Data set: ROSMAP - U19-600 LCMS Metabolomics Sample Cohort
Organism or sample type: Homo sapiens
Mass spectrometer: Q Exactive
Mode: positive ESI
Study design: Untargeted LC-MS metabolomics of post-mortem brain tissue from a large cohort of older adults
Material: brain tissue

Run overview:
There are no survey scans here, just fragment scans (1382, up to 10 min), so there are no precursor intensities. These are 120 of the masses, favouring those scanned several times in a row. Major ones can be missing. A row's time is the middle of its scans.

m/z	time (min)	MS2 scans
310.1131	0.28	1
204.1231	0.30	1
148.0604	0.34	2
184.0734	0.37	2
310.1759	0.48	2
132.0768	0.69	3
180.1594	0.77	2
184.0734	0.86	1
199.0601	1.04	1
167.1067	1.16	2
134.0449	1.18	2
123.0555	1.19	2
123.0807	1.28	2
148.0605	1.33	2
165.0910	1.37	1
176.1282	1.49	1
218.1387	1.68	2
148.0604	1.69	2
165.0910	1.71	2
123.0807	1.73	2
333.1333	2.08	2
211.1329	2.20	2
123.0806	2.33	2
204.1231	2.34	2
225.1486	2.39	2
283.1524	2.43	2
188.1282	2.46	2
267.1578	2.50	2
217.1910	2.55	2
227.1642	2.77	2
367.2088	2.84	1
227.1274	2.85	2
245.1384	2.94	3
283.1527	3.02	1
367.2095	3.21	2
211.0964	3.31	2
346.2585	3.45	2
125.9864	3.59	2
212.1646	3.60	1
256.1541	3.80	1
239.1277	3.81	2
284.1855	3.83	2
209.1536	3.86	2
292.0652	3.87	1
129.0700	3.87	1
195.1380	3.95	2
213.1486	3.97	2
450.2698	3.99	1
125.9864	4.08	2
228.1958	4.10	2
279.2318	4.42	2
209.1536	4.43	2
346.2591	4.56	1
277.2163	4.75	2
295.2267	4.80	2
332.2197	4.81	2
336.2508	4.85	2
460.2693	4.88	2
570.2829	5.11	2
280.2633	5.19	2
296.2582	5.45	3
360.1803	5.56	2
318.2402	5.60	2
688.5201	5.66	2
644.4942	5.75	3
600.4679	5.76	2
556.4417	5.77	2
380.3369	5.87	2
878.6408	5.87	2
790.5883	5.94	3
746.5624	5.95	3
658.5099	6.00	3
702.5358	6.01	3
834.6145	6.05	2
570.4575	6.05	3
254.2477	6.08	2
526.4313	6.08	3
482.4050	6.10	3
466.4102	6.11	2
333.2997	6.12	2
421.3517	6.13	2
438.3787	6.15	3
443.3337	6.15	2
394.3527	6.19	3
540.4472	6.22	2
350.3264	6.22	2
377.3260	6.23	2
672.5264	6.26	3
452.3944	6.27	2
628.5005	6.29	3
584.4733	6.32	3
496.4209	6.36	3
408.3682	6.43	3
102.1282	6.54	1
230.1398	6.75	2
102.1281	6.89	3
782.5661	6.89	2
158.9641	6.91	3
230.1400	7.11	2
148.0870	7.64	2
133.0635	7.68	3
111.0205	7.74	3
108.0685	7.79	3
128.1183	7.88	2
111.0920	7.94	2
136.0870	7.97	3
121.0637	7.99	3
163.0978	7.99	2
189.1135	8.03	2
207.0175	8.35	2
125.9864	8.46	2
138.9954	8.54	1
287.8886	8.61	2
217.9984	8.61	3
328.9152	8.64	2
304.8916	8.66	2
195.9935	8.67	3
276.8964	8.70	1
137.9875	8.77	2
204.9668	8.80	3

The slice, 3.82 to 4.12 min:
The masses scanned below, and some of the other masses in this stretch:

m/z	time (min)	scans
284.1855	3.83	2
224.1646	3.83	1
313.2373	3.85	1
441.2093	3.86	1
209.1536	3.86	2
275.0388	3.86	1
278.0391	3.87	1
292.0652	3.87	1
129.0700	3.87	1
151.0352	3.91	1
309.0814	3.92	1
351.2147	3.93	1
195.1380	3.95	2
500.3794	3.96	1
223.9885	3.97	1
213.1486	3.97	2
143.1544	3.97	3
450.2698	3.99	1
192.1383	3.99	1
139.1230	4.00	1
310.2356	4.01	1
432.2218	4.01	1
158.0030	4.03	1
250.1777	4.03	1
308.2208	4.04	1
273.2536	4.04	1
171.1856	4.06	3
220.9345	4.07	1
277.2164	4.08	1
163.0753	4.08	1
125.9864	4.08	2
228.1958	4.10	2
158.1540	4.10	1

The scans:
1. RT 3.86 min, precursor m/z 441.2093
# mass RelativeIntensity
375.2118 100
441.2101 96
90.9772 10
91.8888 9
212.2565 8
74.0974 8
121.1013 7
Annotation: The ion is C20H34NaO9+. This ion alone may not settle the call.

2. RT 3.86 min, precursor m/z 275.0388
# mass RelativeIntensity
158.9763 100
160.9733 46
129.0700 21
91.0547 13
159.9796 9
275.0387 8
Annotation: Best ion formula, uncertain: C16H13Cl2+. Estimated probability 0.80.
Assigned peaks: m/z 91.0547 C7H7+; m/z 129.0700 C10H9+; m/z 158.9763 C7H5Cl2+; m/z 275.0387 precursor

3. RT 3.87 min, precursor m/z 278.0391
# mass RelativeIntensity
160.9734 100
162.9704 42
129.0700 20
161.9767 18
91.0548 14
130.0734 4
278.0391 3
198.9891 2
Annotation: Likely inorganic or metal-containing ion. Estimated probability 0.80.

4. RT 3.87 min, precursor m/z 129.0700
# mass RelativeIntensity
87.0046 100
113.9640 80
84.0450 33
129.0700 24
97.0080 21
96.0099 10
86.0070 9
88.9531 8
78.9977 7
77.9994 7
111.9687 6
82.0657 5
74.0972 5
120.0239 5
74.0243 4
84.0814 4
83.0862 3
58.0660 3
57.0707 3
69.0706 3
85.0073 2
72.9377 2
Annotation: Best ion formula, uncertain: C10H9+. The call may need more than this one scan. Some main peaks are unassigned, so the spectrum may be mixed.

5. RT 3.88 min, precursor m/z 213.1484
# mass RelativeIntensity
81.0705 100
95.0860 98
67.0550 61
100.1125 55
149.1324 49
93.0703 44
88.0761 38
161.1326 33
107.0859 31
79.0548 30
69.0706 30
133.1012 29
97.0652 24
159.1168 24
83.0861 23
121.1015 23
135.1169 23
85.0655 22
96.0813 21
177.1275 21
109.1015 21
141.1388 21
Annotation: Ion C12H21O3+, likely [M+H]+ of C12H20O3; structure open. Estimated probability 0.80.
Assigned peaks: m/z 67.0550 C5H7+; m/z 69.0706 C5H9+; m/z 79.0548 C6H7+; m/z 81.0705 C6H9+; m/z 83.0861 C6H11+; m/z 85.0655 C5H9O+; m/z 93.0703 C7H9+; m/z 95.0860 C7H11+; m/z 97.0652 C6H9O+; m/z 107.0859 C8H11+; m/z 109.1015 C8H13+; m/z 121.1015 C9H13+; m/z 133.1012 C10H13+; m/z 135.1169 C10H15+; m/z 149.1324 C11H17+; m/z 159.1168 C12H15+; m/z 177.1275 C12H17O+

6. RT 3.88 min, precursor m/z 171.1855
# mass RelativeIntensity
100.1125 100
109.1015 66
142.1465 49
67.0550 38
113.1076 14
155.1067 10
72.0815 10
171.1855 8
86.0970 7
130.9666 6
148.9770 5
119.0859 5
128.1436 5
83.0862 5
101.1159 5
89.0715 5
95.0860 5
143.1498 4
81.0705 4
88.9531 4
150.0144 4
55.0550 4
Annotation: Ion C10H23N2+, likely [M+H]+ of C10H22N2; structure open. Estimated probability 0.84.
Assigned peaks: m/z 67.0550 C5H7+; m/z 72.0815 C4H10N+; m/z 81.0705 C6H9+; m/z 83.0862 C6H11+; m/z 86.0970 C5H12N+; m/z 100.1125 C6H14N+; m/z 113.1076 C6H13N2+; m/z 128.1436 C8H18N+; m/z 171.1855 precursor

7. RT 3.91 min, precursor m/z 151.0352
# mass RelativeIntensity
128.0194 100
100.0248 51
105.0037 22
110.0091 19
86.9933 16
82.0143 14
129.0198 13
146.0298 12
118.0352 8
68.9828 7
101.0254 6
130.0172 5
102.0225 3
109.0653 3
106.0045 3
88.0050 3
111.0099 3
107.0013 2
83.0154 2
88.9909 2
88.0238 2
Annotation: Likely magnesium adduct ion: MgC5H7N2O2+. Estimated probability 0.79.

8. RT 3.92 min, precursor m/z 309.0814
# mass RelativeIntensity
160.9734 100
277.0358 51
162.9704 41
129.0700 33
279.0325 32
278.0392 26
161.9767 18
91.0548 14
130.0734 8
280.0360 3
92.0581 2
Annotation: Neutral losses: CH5N to 278.0392. Fragments with one fitting formula: 91.0548 C7H7+. Formula: undetermined. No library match.

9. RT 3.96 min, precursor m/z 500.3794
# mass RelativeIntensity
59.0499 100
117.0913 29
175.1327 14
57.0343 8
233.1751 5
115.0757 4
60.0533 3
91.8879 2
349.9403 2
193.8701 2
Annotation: Likely PPG (8), CC(O)COC(C)COC(C)COC(C)COC(C)COC(C)COC(C)COC(C)CO (C24H50O9, [M+NH4]+). Estimated probability 0.72.
Candidates for C24H50O9 [M+NH4]+, with the chance of each: PPG (8), CC(O)COC(C)COC(C)COC(C)COC(C)COC(C)COC(C)COC(C)CO: 0.72; CC(O)COC(C)COC(C)COC(C)COCC(C)OCC(C)OCC(C)OCC(C)O: 0.06; other: 0.22
Assigned peaks: m/z 57.0343 C3H5O+; m/z 59.0499 C3H7O+; m/z 117.0913 C6H13O2+; m/z 175.1327 C9H19O3+; m/z 233.1751 C12H25O4+

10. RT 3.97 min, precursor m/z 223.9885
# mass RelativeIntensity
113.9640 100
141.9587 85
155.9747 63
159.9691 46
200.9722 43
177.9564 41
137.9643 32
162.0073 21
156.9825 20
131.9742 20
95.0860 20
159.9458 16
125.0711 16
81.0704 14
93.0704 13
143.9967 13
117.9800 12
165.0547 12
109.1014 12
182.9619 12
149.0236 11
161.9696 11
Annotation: Likely inorganic or metal-containing ion. Estimated probability 0.80.

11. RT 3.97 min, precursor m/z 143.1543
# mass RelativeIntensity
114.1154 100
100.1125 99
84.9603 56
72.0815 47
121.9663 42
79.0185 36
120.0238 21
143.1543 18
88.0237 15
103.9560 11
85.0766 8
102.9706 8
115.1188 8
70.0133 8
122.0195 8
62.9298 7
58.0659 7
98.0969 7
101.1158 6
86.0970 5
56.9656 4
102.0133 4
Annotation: Ion C8H19N2+, likely [M+H]+ of C8H18N2; structure open. Estimated probability 0.73.
Assigned peaks: m/z 58.0659 C3H8N+; m/z 72.0815 C4H10N+; m/z 85.0766 C4H9N2+; m/z 86.0970 C5H12N+; m/z 98.0969 C6H12N+; m/z 100.1125 C6H14N+; m/z 143.1543 precursor

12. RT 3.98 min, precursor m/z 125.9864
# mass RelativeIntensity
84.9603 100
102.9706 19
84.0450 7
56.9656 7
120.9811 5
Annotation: Likely calcium adduct ion: CaC3H4NO2+. Estimated probability 0.65.

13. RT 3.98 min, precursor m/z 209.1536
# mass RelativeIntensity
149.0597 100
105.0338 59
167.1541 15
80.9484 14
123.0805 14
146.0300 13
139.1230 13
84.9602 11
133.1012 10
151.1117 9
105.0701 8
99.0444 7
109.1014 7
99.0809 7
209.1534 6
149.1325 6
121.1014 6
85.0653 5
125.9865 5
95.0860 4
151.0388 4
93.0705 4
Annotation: Best ion formula, uncertain: C13H21O2+. Some main peaks are unassigned, so the spectrum may be mixed.

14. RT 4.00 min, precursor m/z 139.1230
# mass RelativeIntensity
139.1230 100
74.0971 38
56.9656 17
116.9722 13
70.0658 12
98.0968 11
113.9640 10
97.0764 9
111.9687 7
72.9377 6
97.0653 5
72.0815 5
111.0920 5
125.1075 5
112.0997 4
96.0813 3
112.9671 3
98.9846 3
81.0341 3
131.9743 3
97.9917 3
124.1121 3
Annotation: Best ion formula, uncertain: C8H15N2+. The call may need more than this one scan. Estimated probability 0.73.
Assigned peaks: m/z 70.0658 C4H8N+; m/z 72.0815 C4H10N+; m/z 74.0971 C4H12N+; m/z 96.0813 C6H10N+; m/z 97.0764 C5H9N2+; m/z 98.0968 C6H12N+; m/z 111.0920 C6H11N2+; m/z 125.1075 C7H13N2+; m/z 139.1230 precursor

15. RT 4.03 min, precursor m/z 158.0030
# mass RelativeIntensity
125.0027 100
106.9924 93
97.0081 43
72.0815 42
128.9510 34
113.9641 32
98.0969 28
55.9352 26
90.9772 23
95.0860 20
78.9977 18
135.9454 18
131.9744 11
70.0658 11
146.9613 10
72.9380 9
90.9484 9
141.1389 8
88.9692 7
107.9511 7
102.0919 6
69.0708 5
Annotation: Formula: undetermined. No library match.

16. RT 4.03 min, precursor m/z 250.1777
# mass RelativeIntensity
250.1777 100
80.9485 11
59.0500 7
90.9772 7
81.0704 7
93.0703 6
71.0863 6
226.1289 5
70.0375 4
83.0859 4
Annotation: The ion is C13H25NNaO2+. This ion alone may not settle the call. Estimated probability 0.97.
Assigned peaks: m/z 59.0500 C3H7O+; m/z 71.0863 C5H11+; m/z 81.0704 C6H9+; m/z 83.0859 C6H11+; m/z 93.0703 C7H9+; m/z 250.1777 precursor

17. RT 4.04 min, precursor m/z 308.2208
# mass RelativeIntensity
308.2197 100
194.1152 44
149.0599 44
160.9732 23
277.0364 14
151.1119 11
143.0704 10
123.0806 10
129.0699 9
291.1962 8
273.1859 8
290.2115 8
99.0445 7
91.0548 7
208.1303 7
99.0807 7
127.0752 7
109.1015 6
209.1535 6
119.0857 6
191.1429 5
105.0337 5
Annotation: Neutral losses: H2O to 290.2115. Fragments with one fitting formula: 151.1119 C10H15O+, 143.0704 C7H11O3+, 127.0752 C7H11O2+, 123.0806 C8H11O+, 119.0857 C9H11+, 109.1015 C8H13+, 99.0807 C6H11O+, 99.0445 C5H7O2+, 91.0548 C7H7+. Formula: undetermined. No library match.

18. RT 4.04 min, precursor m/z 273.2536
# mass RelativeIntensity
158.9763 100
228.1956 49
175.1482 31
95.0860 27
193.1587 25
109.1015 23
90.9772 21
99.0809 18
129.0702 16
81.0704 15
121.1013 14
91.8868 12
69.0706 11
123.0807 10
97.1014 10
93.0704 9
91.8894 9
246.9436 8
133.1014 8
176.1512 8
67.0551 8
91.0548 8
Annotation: Best ion formula, uncertain: C15H33N2O2+. The call may need more than this one scan.

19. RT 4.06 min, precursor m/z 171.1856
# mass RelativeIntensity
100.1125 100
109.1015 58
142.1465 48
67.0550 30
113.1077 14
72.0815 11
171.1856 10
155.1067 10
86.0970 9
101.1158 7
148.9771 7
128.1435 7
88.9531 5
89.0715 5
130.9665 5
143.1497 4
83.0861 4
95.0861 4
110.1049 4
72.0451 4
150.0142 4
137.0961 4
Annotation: Ion C10H23N2+, likely [M+H]+ of C10H22N2; structure open. Estimated probability 0.84.
Assigned peaks: m/z 67.0550 C5H7+; m/z 72.0815 C4H10N+; m/z 83.0861 C6H11+; m/z 86.0970 C5H12N+; m/z 100.1125 C6H14N+; m/z 113.1077 C6H13N2+; m/z 128.1435 C8H18N+; m/z 171.1856 precursor

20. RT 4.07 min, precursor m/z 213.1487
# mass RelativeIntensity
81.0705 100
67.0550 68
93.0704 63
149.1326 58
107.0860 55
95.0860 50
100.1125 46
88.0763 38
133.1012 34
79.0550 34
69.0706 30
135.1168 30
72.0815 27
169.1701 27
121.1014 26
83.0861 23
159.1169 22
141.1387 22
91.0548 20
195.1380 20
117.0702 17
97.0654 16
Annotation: Neutral losses: H2O to 195.1380, 3 H2O to 159.1169, CH2O2 + H2O to 149.1326. Fragments with one fitting formula: 149.1326 C11H17+, 141.1387 C8H17N2+, 135.1168 C10H15+, 121.1014 C9H13+, 107.0860 C8H11+, 97.0654 C6H9O+, 95.0860 C7H11+, 93.0704 C7H9+, 83.0861 C6H11+. Formula: undetermined. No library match.

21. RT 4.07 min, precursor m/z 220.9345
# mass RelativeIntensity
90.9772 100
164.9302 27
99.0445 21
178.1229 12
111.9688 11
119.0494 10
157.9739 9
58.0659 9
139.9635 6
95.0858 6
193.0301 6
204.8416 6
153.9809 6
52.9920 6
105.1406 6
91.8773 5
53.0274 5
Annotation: Likely inorganic or metal-containing ion. Estimated probability 0.80.

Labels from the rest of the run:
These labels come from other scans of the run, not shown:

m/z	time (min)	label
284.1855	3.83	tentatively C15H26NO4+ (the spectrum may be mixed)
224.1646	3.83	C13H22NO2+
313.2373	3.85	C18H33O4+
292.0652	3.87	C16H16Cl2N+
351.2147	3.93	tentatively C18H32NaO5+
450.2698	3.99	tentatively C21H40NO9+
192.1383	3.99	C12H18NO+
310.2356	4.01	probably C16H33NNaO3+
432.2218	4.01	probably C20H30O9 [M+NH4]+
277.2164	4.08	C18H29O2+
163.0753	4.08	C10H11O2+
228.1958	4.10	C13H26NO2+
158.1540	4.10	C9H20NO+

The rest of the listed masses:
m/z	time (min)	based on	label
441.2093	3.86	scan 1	probably C20H34NaO9+
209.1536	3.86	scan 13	tentatively C13H21O2+ (the spectrum may be mixed)
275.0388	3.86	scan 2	tentatively C16H13Cl2+
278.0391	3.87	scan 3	probably an inorganic or metal-containing ion
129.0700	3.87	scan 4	tentatively C10H9+ (the spectrum may be mixed)
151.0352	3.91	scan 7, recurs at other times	probably a magnesium adduct ion (perhaps background, or a peak's tail)
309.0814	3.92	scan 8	no label
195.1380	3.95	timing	probably [M+H-H2O]+ of the molecule that gives 213.1486 (C12H20O3)
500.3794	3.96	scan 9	likely PPG (8), C24H50O9 [M+NH4]+, usually a lab contaminant
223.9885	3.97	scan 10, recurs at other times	probably an inorganic or metal-containing ion (perhaps background, or a peak's tail)
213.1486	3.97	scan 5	probably C12H20O3 [M+H]+
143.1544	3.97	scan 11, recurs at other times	probably C8H18N2 [M+H]+ (perhaps background, or a peak's tail)
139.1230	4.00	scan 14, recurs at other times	tentatively C8H15N2+ (perhaps background, or a peak's tail)
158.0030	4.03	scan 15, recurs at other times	no label (perhaps background, or a peak's tail)
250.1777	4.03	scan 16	probably C13H25NNaO2+
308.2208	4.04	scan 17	no label
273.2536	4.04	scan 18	tentatively C15H33N2O2+
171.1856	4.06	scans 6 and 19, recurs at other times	probably C10H22N2 [M+H]+ (perhaps background, or a peak's tail)
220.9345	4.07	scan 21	probably an inorganic or metal-containing ion
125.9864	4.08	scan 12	probably a calcium adduct ion

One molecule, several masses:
- At 3.97 min, 2 masses probably come from one molecule, C12H20O3: 213.1486 [M+H]+ and 195.1380 [M+H-H2O]+.